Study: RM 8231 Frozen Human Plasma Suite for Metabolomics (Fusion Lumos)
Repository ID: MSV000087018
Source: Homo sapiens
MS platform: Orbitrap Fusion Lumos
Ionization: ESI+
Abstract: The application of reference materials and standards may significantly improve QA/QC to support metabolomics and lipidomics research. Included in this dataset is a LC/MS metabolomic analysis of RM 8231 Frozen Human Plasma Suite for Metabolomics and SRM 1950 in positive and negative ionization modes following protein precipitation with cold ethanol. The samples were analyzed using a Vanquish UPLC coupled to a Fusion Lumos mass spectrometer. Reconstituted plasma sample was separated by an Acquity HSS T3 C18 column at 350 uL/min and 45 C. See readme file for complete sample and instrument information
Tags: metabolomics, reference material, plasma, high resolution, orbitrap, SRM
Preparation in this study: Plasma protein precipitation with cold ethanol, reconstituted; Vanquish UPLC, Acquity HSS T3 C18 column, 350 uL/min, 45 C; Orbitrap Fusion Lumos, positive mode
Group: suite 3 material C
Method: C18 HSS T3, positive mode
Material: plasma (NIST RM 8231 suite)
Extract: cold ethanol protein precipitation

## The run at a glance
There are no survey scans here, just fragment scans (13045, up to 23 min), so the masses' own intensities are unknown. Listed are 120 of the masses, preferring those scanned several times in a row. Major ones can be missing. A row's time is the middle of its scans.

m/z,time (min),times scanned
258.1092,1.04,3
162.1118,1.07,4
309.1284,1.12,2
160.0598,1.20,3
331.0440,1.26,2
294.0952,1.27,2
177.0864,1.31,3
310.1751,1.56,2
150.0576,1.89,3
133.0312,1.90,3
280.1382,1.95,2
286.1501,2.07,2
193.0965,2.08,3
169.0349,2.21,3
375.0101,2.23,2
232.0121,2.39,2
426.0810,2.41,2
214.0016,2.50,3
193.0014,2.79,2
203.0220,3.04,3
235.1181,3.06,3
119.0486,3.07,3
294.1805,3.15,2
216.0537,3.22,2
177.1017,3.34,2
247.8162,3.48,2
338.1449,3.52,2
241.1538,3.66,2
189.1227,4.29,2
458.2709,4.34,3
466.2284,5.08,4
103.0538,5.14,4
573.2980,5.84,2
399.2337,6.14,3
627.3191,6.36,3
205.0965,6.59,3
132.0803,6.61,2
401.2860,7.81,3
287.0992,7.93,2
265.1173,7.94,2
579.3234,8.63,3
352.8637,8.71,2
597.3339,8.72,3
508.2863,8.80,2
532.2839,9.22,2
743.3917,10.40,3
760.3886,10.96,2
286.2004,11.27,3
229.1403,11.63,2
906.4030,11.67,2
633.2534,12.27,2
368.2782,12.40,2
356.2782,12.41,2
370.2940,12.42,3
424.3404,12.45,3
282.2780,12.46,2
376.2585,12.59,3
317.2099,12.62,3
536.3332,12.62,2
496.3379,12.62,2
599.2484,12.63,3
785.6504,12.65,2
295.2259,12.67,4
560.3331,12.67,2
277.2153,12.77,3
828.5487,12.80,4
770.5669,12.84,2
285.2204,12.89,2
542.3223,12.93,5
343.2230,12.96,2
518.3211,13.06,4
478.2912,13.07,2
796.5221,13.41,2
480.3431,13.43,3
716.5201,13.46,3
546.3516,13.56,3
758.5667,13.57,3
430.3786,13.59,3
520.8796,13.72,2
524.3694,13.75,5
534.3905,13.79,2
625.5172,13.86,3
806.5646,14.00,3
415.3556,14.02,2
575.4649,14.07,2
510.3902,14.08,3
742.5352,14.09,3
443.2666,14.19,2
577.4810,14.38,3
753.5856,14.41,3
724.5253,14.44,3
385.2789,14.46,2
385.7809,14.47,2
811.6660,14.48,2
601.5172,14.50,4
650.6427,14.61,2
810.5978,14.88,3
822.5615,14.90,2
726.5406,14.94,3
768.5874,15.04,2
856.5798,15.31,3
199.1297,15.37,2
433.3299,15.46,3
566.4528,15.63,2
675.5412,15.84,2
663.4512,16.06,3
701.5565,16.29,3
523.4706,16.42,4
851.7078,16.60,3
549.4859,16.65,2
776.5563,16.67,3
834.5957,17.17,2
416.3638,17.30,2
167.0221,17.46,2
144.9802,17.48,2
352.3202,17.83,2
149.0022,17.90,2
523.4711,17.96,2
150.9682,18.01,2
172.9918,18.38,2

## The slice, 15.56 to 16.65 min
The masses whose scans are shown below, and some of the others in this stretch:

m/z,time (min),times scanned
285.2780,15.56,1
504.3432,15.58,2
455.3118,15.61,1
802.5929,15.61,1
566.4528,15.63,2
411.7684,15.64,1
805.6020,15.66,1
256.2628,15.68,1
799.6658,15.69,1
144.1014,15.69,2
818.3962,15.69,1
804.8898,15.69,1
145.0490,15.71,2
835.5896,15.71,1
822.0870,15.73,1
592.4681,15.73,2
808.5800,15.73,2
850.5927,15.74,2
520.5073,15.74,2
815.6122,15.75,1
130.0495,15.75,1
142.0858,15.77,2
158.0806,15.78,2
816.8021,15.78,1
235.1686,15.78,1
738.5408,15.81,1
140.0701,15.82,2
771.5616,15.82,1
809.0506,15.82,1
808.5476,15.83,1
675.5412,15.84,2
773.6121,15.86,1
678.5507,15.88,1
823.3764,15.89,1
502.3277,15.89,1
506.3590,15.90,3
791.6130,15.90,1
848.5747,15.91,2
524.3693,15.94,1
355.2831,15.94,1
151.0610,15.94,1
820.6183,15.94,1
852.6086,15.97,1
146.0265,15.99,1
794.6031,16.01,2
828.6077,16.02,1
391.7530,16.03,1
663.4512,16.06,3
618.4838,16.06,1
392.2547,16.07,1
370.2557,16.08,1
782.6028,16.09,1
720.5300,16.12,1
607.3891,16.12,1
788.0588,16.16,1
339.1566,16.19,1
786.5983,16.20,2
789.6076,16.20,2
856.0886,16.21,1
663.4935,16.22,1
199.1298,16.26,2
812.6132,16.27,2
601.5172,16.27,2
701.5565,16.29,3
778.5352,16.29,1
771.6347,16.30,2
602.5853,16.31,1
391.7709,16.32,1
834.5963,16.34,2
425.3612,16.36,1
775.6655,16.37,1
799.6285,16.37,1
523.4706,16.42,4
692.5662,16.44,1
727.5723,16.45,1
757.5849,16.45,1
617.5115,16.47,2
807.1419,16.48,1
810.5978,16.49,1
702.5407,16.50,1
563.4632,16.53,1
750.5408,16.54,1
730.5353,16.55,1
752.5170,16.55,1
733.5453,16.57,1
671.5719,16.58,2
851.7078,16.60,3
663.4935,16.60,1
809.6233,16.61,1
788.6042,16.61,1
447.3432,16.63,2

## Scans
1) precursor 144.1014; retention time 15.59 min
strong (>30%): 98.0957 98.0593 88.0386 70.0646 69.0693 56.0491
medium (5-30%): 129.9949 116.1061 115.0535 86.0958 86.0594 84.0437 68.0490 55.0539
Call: Ion formula C7H14NO2+; adduct and structure open. (p = 0.99).
Annotated peaks: 55.0539 C4H7+ (loss of C3H7NO2); 56.0491 C3H6N+ (loss of C4H8O2); 68.0490 C4H6N+ (loss of C3H8O2); 69.0693 C5H9+ (loss of C2H5NO2); 70.0646 C4H8N+ (loss of C3H6O2); 84.0437 C4H6NO+ (loss of C3H8O); 86.0594 C4H8NO+ (loss of C3H6O); 86.0958 C5H12N+ (loss of C2H2O2); 88.0386 C3H6NO2+ (loss of C4H8); 98.0593 C5H8NO+ (loss of C2H6O); 98.0957 C6H12N+ (loss of CH2O2); 116.1061 C6H14NO+ (loss of CO)

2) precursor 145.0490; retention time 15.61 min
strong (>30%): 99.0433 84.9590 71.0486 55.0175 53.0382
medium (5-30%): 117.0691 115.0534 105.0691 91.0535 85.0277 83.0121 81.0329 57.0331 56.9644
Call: Ion formula C6H9O4+; adduct and structure open. (p = 1.00).
Annotated peaks: 53.0382 C4H5+ (loss of C2H4O4); 55.0175 C3H3O+ (loss of C3H6O3); 57.0331 C3H5O+ (loss of C3H4O3); 71.0486 C4H7O+ (loss of C2H2O3); 81.0329 C5H5O+ (loss of CH2O2 + H2O); 83.0121 C4H3O2+ (loss of C2H6O2); 85.0277 C4H5O2+ (loss of C2H4O2); 99.0433 C5H7O2+ (loss of CH2O2)

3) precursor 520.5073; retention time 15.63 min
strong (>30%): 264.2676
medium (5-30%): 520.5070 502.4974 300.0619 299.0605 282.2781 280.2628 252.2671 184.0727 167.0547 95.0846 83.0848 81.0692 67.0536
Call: Fragments are those of a ceramide. Mass fits Cer 18:1;O2/16:0, C34H67NO3, as [M+H-H2O]+. Double-bond positions are not determined.
Annotated peaks: 67.0536 C5H7+; 81.0692 C6H9+; 83.0848 C6H11+; 95.0846 C7H11+; 252.2671 C17H34N+; 264.2676 C18H34N+; 282.2781 C18H36NO+; 520.5070 C34H66NO2+ precursor

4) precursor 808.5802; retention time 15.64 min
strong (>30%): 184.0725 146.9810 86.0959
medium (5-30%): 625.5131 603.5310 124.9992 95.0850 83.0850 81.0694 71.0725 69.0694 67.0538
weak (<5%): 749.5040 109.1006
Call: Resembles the [M+Na]+ spectrum of PC 34:1 (m/z 782.5670); the precursor differs by +C2H2. That gives C44H84NO8P ([M+Na]+). The formula is firmer than the structure.
Annotated peaks: 81.0694 C6H9+; 83.0850 C6H11+; 86.0959 C5H12N+; 95.0850 C7H11+; 109.1006 C8H13+; 146.9810 C2H5NaO4P+; 603.5310 C39H71O4+; 749.5040 C41H75NaO8P+ (loss of C3H9N)

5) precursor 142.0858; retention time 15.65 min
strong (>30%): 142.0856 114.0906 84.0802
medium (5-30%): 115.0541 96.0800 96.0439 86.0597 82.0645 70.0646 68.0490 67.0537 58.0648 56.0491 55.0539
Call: C7H12NO2+; most likely C7H11NO2 as [M+H]+. No structure assigned. (p = 0.85).
Annotated peaks: 55.0539 C4H7+ (loss of C3H5NO2); 56.0491 C3H6N+ (loss of C4H6O2); 58.0648 C3H8N+ (loss of C4H4O2); 67.0537 C5H7+ (loss of C2H5NO2); 68.0490 C4H6N+ (loss of C3H6O2); 70.0646 C4H8N+ (loss of C3H4O2); 82.0645 C5H8N+ (loss of C2H4O2); 84.0802 C5H10N+ (loss of C2H2O2); 86.0597 C4H8NO+ (loss of C3H4O); 96.0439 C5H6NO+ (loss of C2H6O); 96.0800 C6H10N+ (loss of CH2O2); 114.0906 C6H12NO+ (loss of CO); 142.0856 C7H12NO2+ precursor
Ranked candidates for C7H11NO2 [M+H]+: 3,5,6,7,8,8a-hexahydro-[1,3]oxazolo[3,4-a]pyridin-1-one, O=C1OCN2CCCCC12 (19%); 4-prop-2-enylmorpholin-3-one, C=CCN1CCOCC1=O (12%); 6,7,8,8a-tetrahydro-1H-pyrrolo[2,1-c][1,4]oxazin-4-one, O=C1COCC2CCCN12 (9%); something else (60%)

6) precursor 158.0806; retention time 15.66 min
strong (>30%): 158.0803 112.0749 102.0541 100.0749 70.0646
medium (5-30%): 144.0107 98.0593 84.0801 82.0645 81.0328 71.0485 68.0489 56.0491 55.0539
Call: C7H12NO3+; most likely C7H11NO3 as [M+H]+. No structure assigned. (p = 0.70).
Annotated peaks: 55.0539 C4H7+; 56.0491 C3H6N+; 68.0489 C4H6N+ (loss of C3H6O3); 70.0646 C4H8N+ (loss of C3H4O3); 71.0485 C4H7O+ (loss of C3H5NO2); 81.0328 C5H5O+ (loss of C2H7NO2); 82.0645 C5H8N+ (loss of C2H4O3); 84.0801 C5H10N+ (loss of C2H2O3); 98.0593 C5H8NO+ (loss of C2H4O2); 100.0749 C5H10NO+ (loss of C2H2O2); 102.0541 C4H8NO2+ (loss of C3H4O); 112.0749 C6H10NO+ (loss of CH2O2); 158.0803 C7H12NO3+ precursor

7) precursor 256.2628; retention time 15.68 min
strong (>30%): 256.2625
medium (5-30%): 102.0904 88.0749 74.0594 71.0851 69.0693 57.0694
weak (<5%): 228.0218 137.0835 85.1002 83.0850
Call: [M+H]+, C16H33NO, CCCCCCCCCCCCCCCC(N)=O, Palmitamide [level 2] Shorthand FA 16:0 amide. Chain, branch and double-bond positions are not determined. Compound class: Lipids and lipid-like molecules > Fatty Acyls.
Annotated peaks: 57.0694 C4H9+; 69.0693 C5H9+; 71.0851 C5H11+; 74.0594 C3H8NO+; 83.0850 C6H11+; 85.1002 C6H13+; 88.0749 C4H10NO+; 102.0904 C5H12NO+; 256.2625 C16H34NO+ precursor

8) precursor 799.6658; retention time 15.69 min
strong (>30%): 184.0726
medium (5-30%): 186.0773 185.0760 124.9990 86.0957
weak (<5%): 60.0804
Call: SM 41:2;O2, C46H91N2O6P, [M+H]+; sphingomyelin by its class-specific fragments. Sum composition; the individual chains are not resolved.
Annotated peaks: 86.0957 C5H12N+; 124.9990 C2H6O4P+; 184.0726 C5H15NO4P+

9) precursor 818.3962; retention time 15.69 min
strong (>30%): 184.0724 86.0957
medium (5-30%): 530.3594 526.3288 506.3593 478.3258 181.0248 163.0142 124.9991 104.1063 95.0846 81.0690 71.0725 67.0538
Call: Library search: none. Formula: undetermined. Low-mass fragments fit 104.1063 C5H14NO+, 95.0846 C7H11+, 86.0957 C5H12N+, 81.0690 C6H9+, 67.0538 C5H7+.

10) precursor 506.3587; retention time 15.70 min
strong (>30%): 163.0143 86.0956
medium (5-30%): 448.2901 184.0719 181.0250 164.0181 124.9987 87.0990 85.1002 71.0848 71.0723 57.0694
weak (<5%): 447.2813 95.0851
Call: Ion formula C26H53NO6P+; adduct and structure open. (p = 0.97). Class: Glycerophospholipids.
Annotated peaks: 57.0694 C4H9+; 71.0848 C5H11+; 85.1002 C6H13+; 86.0956 C5H12N+; 95.0851 C7H11+; 124.9987 C2H6O4P+; 163.0143 C5H8O4P+; 181.0250 C5H10O5P+; 184.0719 C5H15NO4P+

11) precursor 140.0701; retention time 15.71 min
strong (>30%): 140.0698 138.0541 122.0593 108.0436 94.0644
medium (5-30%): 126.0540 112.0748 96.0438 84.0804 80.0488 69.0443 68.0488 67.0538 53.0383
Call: Ion formula C7H10NO2+; adduct and structure open. (p = 1.00).
Annotated peaks: 53.0383 C4H5+ (loss of C3H5NO2); 67.0538 C5H7+ (loss of C2H3NO2); 68.0488 C4H6N+ (loss of C3H4O2); 80.0488 C5H6N+ (loss of C2H4O2); 84.0804 C5H10N+ (loss of C2O2); 94.0644 C6H8N+ (loss of CH2O2); 96.0438 C5H6NO+ (loss of C2H4O); 108.0436 C6H6NO+ (loss of CH4O); 112.0748 C6H10NO+ (loss of CO); 122.0593 C7H8NO+ (loss of H2O); 126.0540 C6H8NO2+ (loss of CH2); 140.0698 C7H10NO2+ precursor

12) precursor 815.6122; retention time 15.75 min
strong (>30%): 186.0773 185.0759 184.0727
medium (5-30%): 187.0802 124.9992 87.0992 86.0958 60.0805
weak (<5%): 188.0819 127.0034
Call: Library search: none. Formula: undetermined. Low-mass fragments fit 86.0958 C5H12N+, 60.0805 C3H10N+.

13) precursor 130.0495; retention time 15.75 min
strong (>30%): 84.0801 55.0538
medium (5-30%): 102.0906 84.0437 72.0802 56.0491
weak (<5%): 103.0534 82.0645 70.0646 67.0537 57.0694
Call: C5H8NO3+; most likely C5H7NO3 as [M+H]+. No structure assigned. Much of the strong signal is not assigned to this ion.

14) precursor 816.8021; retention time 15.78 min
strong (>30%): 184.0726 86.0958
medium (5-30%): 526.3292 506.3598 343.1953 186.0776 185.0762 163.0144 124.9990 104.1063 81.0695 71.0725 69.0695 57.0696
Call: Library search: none. Formula: undetermined. Low-mass fragments fit 104.1063 C5H14NO+, 86.0958 C5H12N+, 81.0695 C6H9+, 69.0695 C5H9+, 57.0696 C4H9+.

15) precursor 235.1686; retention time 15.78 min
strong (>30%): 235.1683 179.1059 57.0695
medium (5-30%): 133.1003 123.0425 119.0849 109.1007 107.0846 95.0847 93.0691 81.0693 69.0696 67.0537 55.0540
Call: [M+H]+ of C15H22O2; a weak lead is 3,5-Ditert-butyl-4-hydroxybenzaldehyde, CC(C)(C)c1cc(C=O)cc(C(C)(C)C)c1O or something close to it. (p = 0.53).
Annotated peaks: 55.0540 C4H7+; 57.0695 C4H9+; 67.0537 C5H7+; 69.0696 C5H9+; 81.0693 C6H9+; 93.0691 C7H9+; 95.0847 C7H11+; 107.0846 C8H11+; 109.1007 C8H13+; 119.0849 C9H11+; 123.0425 C7H7O2+; 133.1003 C10H13+; 179.1059 C11H15O2+ (loss of C4H8); 235.1683 C15H23O2+ precursor
Ranked candidates for C15H22O2 [M+H]+: 3,5-Ditert-butyl-4-hydroxybenzaldehyde, CC(C)(C)c1cc(C=O)cc(C(C)(C)C)c1O (27%); 3,5-Di-tert-butylsalicylaldehyde, CC(C)(C)c1cc(C=O)c(O)c(C(C)(C)C)c1 (12%); something else (61%)

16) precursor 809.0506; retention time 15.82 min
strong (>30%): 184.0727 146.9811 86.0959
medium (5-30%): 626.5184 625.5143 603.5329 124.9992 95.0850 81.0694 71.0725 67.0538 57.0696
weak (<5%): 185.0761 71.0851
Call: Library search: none. Formula: undetermined. Low-mass fragments fit 95.0850 C7H11+, 86.0959 C5H12N+, 81.0694 C6H9+, 67.0538 C5H7+, 57.0696 C4H9+.

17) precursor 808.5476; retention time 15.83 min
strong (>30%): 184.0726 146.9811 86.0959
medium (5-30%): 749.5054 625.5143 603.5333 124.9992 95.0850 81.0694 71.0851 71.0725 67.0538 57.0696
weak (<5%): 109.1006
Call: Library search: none. Formula: undetermined. Low-mass fragments fit 95.0850 C7H11+, 86.0959 C5H12N+, 81.0694 C6H9+, 71.0851 C5H11+, 67.0538 C5H7+, 57.0696 C4H9+.

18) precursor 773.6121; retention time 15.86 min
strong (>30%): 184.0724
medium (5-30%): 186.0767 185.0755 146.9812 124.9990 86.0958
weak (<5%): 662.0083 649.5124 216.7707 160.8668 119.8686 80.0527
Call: Likely the lipid SM 38:2;O3 (C43H85N2O7P, [M+H]+). (p = 0.84).
Annotated peaks: 86.0958 C5H12N+; 124.9990 C2H6O4P+; 184.0724 C5H15NO4P+

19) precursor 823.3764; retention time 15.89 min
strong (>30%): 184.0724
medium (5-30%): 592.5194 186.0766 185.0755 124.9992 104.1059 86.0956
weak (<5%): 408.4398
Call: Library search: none. Formula: undetermined. Low-mass fragments fit 104.1059 C5H14NO+, 86.0956 C5H12N+.

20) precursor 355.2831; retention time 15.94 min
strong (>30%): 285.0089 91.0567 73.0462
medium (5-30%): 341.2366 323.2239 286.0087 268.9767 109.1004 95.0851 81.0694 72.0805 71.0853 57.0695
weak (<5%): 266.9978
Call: Likely siloxane background ion. (p = 0.95)

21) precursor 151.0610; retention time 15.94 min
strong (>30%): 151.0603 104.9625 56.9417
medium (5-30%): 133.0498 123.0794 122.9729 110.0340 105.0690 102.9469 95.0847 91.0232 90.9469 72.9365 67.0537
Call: Ion formula probably C6H7N4O+. The call may need more than this one scan. Much of the strong signal is not assigned to this ion.

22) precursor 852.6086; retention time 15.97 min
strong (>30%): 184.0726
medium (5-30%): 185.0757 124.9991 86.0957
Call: Likely the lipid PC 40:5;O (C48H86NO9P, [M+H]+). (p = 0.74).
Annotated peaks: 86.0957 C5H12N+; 124.9991 C2H6O4P+; 184.0726 C5H15NO4P+

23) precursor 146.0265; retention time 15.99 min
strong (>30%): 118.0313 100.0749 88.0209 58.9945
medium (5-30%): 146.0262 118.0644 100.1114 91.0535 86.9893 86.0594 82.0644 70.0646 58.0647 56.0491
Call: C5H8NO2S+; most likely C5H7NO2S as [M+H]+. No structure assigned. (p = 0.77).
Annotated peaks: 56.0491 C3H6N+ (loss of C2H2O2S); 58.0647 C3H8N+ (loss of C2O2S); 58.9945 C2H3S+ (loss of C3H5NO2); 70.0646 C4H8N+ (loss of CO2S); 82.0644 C5H8N+ (loss of O2S); 86.0594 C4H8NO+ (loss of COS); 86.9893 C3H3OS+ (loss of C2H5NO); 88.0209 C3H6NS+ (loss of C2H2O2); 118.0313 C4H8NOS+ (loss of CO); 146.0262 C5H8NO2S+ precursor
Ranked candidates for C5H7NO2S [M+H]+: 2-oxo-2-(1,3-thiazolidin-4-yl)acetaldehyde, O=CC(=O)C1CSCN1 (6%); 2-oxo-2-(1,3-thiazolidin-5-yl)acetaldehyde, O=CC(=O)C1CNCS1 (6%); something else (88%)

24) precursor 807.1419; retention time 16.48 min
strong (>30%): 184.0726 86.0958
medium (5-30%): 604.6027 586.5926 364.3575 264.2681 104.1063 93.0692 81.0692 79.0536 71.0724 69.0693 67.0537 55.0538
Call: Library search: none. Formula: undetermined. Low-mass fragments fit 104.1063 C5H14NO+, 93.0692 C7H9+, 86.0958 C5H12N+, 81.0692 C6H9+, 79.0536 C6H7+, 69.0693 C5H9+, 67.0537 C5H7+, 55.0538 C4H7+. Commonly read as 104.1063 (choline), though other structures fit.

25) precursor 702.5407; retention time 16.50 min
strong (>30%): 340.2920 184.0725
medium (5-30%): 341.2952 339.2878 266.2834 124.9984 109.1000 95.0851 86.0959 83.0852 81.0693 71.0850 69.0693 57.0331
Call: Ion formula probably C39H77NO7P+. (p = 0.75). Class: Glycerophospholipids.
Annotated peaks: 57.0331 C3H5O+; 69.0693 C5H9+; 71.0850 C5H11+; 81.0693 C6H9+; 83.0852 C6H11+; 86.0959 C5H12N+; 95.0851 C7H11+; 109.1000 C8H13+; 124.9984 C2H6O4P+; 184.0725 C5H15NO4P+; 266.2834 C18H36N+; 339.2878 C21H39O3+

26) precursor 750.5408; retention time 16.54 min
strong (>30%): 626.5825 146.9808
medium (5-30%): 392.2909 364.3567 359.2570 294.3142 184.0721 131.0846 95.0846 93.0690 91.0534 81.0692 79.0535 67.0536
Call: Ion formula probably C41H78NNaO7P+. A better scan would help confirm this.

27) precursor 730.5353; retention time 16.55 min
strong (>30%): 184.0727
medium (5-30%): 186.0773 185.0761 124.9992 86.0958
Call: Level 3: PC 32:2 | C40H76NO8P | [M+H]+.
Annotated peaks: 86.0958 C5H12N+; 124.9992 C2H6O4P+; 184.0727 C5H15NO4P+

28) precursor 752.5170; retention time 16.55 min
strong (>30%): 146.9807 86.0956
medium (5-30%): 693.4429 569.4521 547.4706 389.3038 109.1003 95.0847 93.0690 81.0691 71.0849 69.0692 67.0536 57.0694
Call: Appears at about the same time as scan 27, and the two masses fit one molecule, C40H76NO8P, as [M+H]+ there and [M+Na]+ here. A weak lead: PC 32:2, C40H76NO8P, [M+Na]+. (p = 0.68).
Annotated peaks: 57.0694 C4H9+; 67.0536 C5H7+; 69.0692 C5H9+; 71.0849 C5H11+; 81.0691 C6H9+; 86.0956 C5H12N+; 93.0690 C7H9+; 95.0847 C7H11+; 109.1003 C8H13+; 146.9807 C2H5NaO4P+; 547.4706 C38H61NO+•; 693.4429 C37H67NaO8P+ (loss of C3H9N)

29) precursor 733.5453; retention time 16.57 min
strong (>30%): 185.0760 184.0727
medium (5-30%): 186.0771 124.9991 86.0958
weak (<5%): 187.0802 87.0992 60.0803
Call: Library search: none. Candidate ion formulas, none certain: C39H78N2O8P+ 0.17. Low-mass fragments fit 86.0958 C5H12N+.

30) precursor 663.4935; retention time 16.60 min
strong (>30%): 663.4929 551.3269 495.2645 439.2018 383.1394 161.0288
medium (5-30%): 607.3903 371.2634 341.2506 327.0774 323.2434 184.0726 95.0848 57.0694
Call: Ion formula probably C41H68NaO5+. A better scan would help confirm this. Much of the strong signal is not assigned to this ion.

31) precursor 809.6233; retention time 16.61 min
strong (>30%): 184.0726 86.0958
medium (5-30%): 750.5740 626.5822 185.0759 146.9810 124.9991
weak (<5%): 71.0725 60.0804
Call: Ion formula probably C47H87NO7P+.

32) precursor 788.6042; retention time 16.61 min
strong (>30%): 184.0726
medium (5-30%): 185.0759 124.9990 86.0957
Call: Ion formula probably C44H85NO8P+. The selected precursor is its M+2 isotope peak. (p = 0.52)

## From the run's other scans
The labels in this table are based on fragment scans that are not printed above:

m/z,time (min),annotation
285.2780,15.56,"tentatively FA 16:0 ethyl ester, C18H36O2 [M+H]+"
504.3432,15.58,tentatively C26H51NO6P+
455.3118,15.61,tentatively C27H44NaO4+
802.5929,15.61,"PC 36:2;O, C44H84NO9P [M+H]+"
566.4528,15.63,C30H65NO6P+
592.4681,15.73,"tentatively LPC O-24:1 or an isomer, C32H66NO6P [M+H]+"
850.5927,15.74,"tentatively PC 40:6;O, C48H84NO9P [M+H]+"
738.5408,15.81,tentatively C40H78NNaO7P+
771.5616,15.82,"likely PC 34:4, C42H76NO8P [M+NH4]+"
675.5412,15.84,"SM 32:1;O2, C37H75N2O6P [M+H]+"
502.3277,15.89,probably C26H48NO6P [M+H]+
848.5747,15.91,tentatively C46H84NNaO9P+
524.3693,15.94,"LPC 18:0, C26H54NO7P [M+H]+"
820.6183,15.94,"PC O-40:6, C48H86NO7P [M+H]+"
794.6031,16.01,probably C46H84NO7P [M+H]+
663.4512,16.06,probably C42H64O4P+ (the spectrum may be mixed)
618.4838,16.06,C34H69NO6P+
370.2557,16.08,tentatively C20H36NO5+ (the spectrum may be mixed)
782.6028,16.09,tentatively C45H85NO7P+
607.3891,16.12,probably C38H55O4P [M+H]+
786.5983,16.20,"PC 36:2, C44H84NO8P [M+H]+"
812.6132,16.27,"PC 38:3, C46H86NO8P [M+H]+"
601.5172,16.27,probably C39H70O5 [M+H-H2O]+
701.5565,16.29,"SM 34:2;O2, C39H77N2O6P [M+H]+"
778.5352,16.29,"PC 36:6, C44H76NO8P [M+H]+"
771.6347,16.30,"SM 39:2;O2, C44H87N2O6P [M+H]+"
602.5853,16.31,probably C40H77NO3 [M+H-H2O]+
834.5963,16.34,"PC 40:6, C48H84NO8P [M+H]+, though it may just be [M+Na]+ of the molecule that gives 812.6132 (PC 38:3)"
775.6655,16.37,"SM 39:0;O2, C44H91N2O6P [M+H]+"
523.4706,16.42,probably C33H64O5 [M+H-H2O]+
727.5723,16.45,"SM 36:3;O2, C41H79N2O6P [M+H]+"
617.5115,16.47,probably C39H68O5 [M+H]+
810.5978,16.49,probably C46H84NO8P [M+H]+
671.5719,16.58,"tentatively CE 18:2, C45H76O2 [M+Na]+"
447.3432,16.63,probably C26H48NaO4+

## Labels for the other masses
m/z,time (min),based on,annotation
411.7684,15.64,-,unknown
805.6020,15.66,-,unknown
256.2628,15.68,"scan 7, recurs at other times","putatively Palmitamide or an isomer, C16H33NO [M+H]+, usually a lab contaminant (perhaps background, or a peak's tail)"
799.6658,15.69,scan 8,"SM 41:2;O2, C46H91N2O6P [M+H]+"
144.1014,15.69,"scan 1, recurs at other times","C7H14NO2+ (perhaps background, or a peak's tail)"
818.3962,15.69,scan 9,unknown
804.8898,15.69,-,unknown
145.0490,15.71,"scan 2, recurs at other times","C6H9O4+ (perhaps background, or a peak's tail)"
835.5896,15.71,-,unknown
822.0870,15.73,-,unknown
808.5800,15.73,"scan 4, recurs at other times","probably C44H84NO8P [M+Na]+ (perhaps background, or a peak's tail)"
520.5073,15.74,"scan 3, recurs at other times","Cer 18:1;O2/16:0, C34H67NO3 [M+H-H2O]+ (perhaps background, or a peak's tail)"
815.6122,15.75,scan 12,unknown
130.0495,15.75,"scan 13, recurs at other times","probably C5H7NO3 [M+H]+ (the spectrum may be mixed) (perhaps background, or a peak's tail)"
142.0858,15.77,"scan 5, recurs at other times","probably C7H11NO2 [M+H]+ (perhaps background, or a peak's tail)"
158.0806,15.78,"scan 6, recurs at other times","probably C7H11NO3 [M+H]+ (perhaps background, or a peak's tail)"
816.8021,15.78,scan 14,unknown
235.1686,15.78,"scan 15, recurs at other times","tentatively 3,5-Ditert-butyl-4-hydroxybenzaldehyde or an isomer, C15H22O2 [M+H]+, usually a lab contaminant (perhaps background, or a peak's tail)"
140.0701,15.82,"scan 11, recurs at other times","C7H10NO2+ (perhaps background, or a peak's tail)"
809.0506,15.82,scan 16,unknown
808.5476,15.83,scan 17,unknown
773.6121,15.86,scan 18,"likely SM 38:2;O3, C43H85N2O7P [M+H]+"
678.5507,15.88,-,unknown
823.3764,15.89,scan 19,unknown
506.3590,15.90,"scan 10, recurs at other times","C26H53NO6P+ (perhaps background, or a peak's tail)"
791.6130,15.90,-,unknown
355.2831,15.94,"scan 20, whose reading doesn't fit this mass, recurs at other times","unknown (perhaps background, or a peak's tail)"
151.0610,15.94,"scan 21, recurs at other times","tentatively C6H7N4O+ (the spectrum may be mixed) (perhaps background, or a peak's tail)"
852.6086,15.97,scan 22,"likely PC 40:5;O, C48H86NO9P [M+H]+"
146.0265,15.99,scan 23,probably C5H7NO2S [M+H]+
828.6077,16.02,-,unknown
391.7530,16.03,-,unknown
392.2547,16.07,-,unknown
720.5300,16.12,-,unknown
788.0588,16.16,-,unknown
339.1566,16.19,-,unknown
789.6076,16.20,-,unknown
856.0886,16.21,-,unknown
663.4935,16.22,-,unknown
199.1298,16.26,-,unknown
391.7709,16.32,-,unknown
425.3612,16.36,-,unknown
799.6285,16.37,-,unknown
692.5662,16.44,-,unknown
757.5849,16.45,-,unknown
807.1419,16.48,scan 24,unknown
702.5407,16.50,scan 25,tentatively C39H77NO7P+
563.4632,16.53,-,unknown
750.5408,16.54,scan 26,tentatively C41H78NNaO7P+
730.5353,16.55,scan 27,"PC 32:2, C40H76NO8P [M+H]+"
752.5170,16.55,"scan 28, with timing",probably [M+Na]+ of the molecule that gives 730.5353 (PC 32:2)
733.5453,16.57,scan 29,unknown
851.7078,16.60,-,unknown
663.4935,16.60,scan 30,tentatively C41H68NaO5+ (the spectrum may be mixed)
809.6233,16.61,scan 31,perhaps an isotope peak of C47H87NO7P+
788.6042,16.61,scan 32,perhaps an isotope peak of C44H85NO8P+

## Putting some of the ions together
- At 16.55 min, 2 masses probably come from one molecule, PC 32:2 (C40H76NO8P): 730.5353 [M+H]+ and 752.5170 [M+Na]+.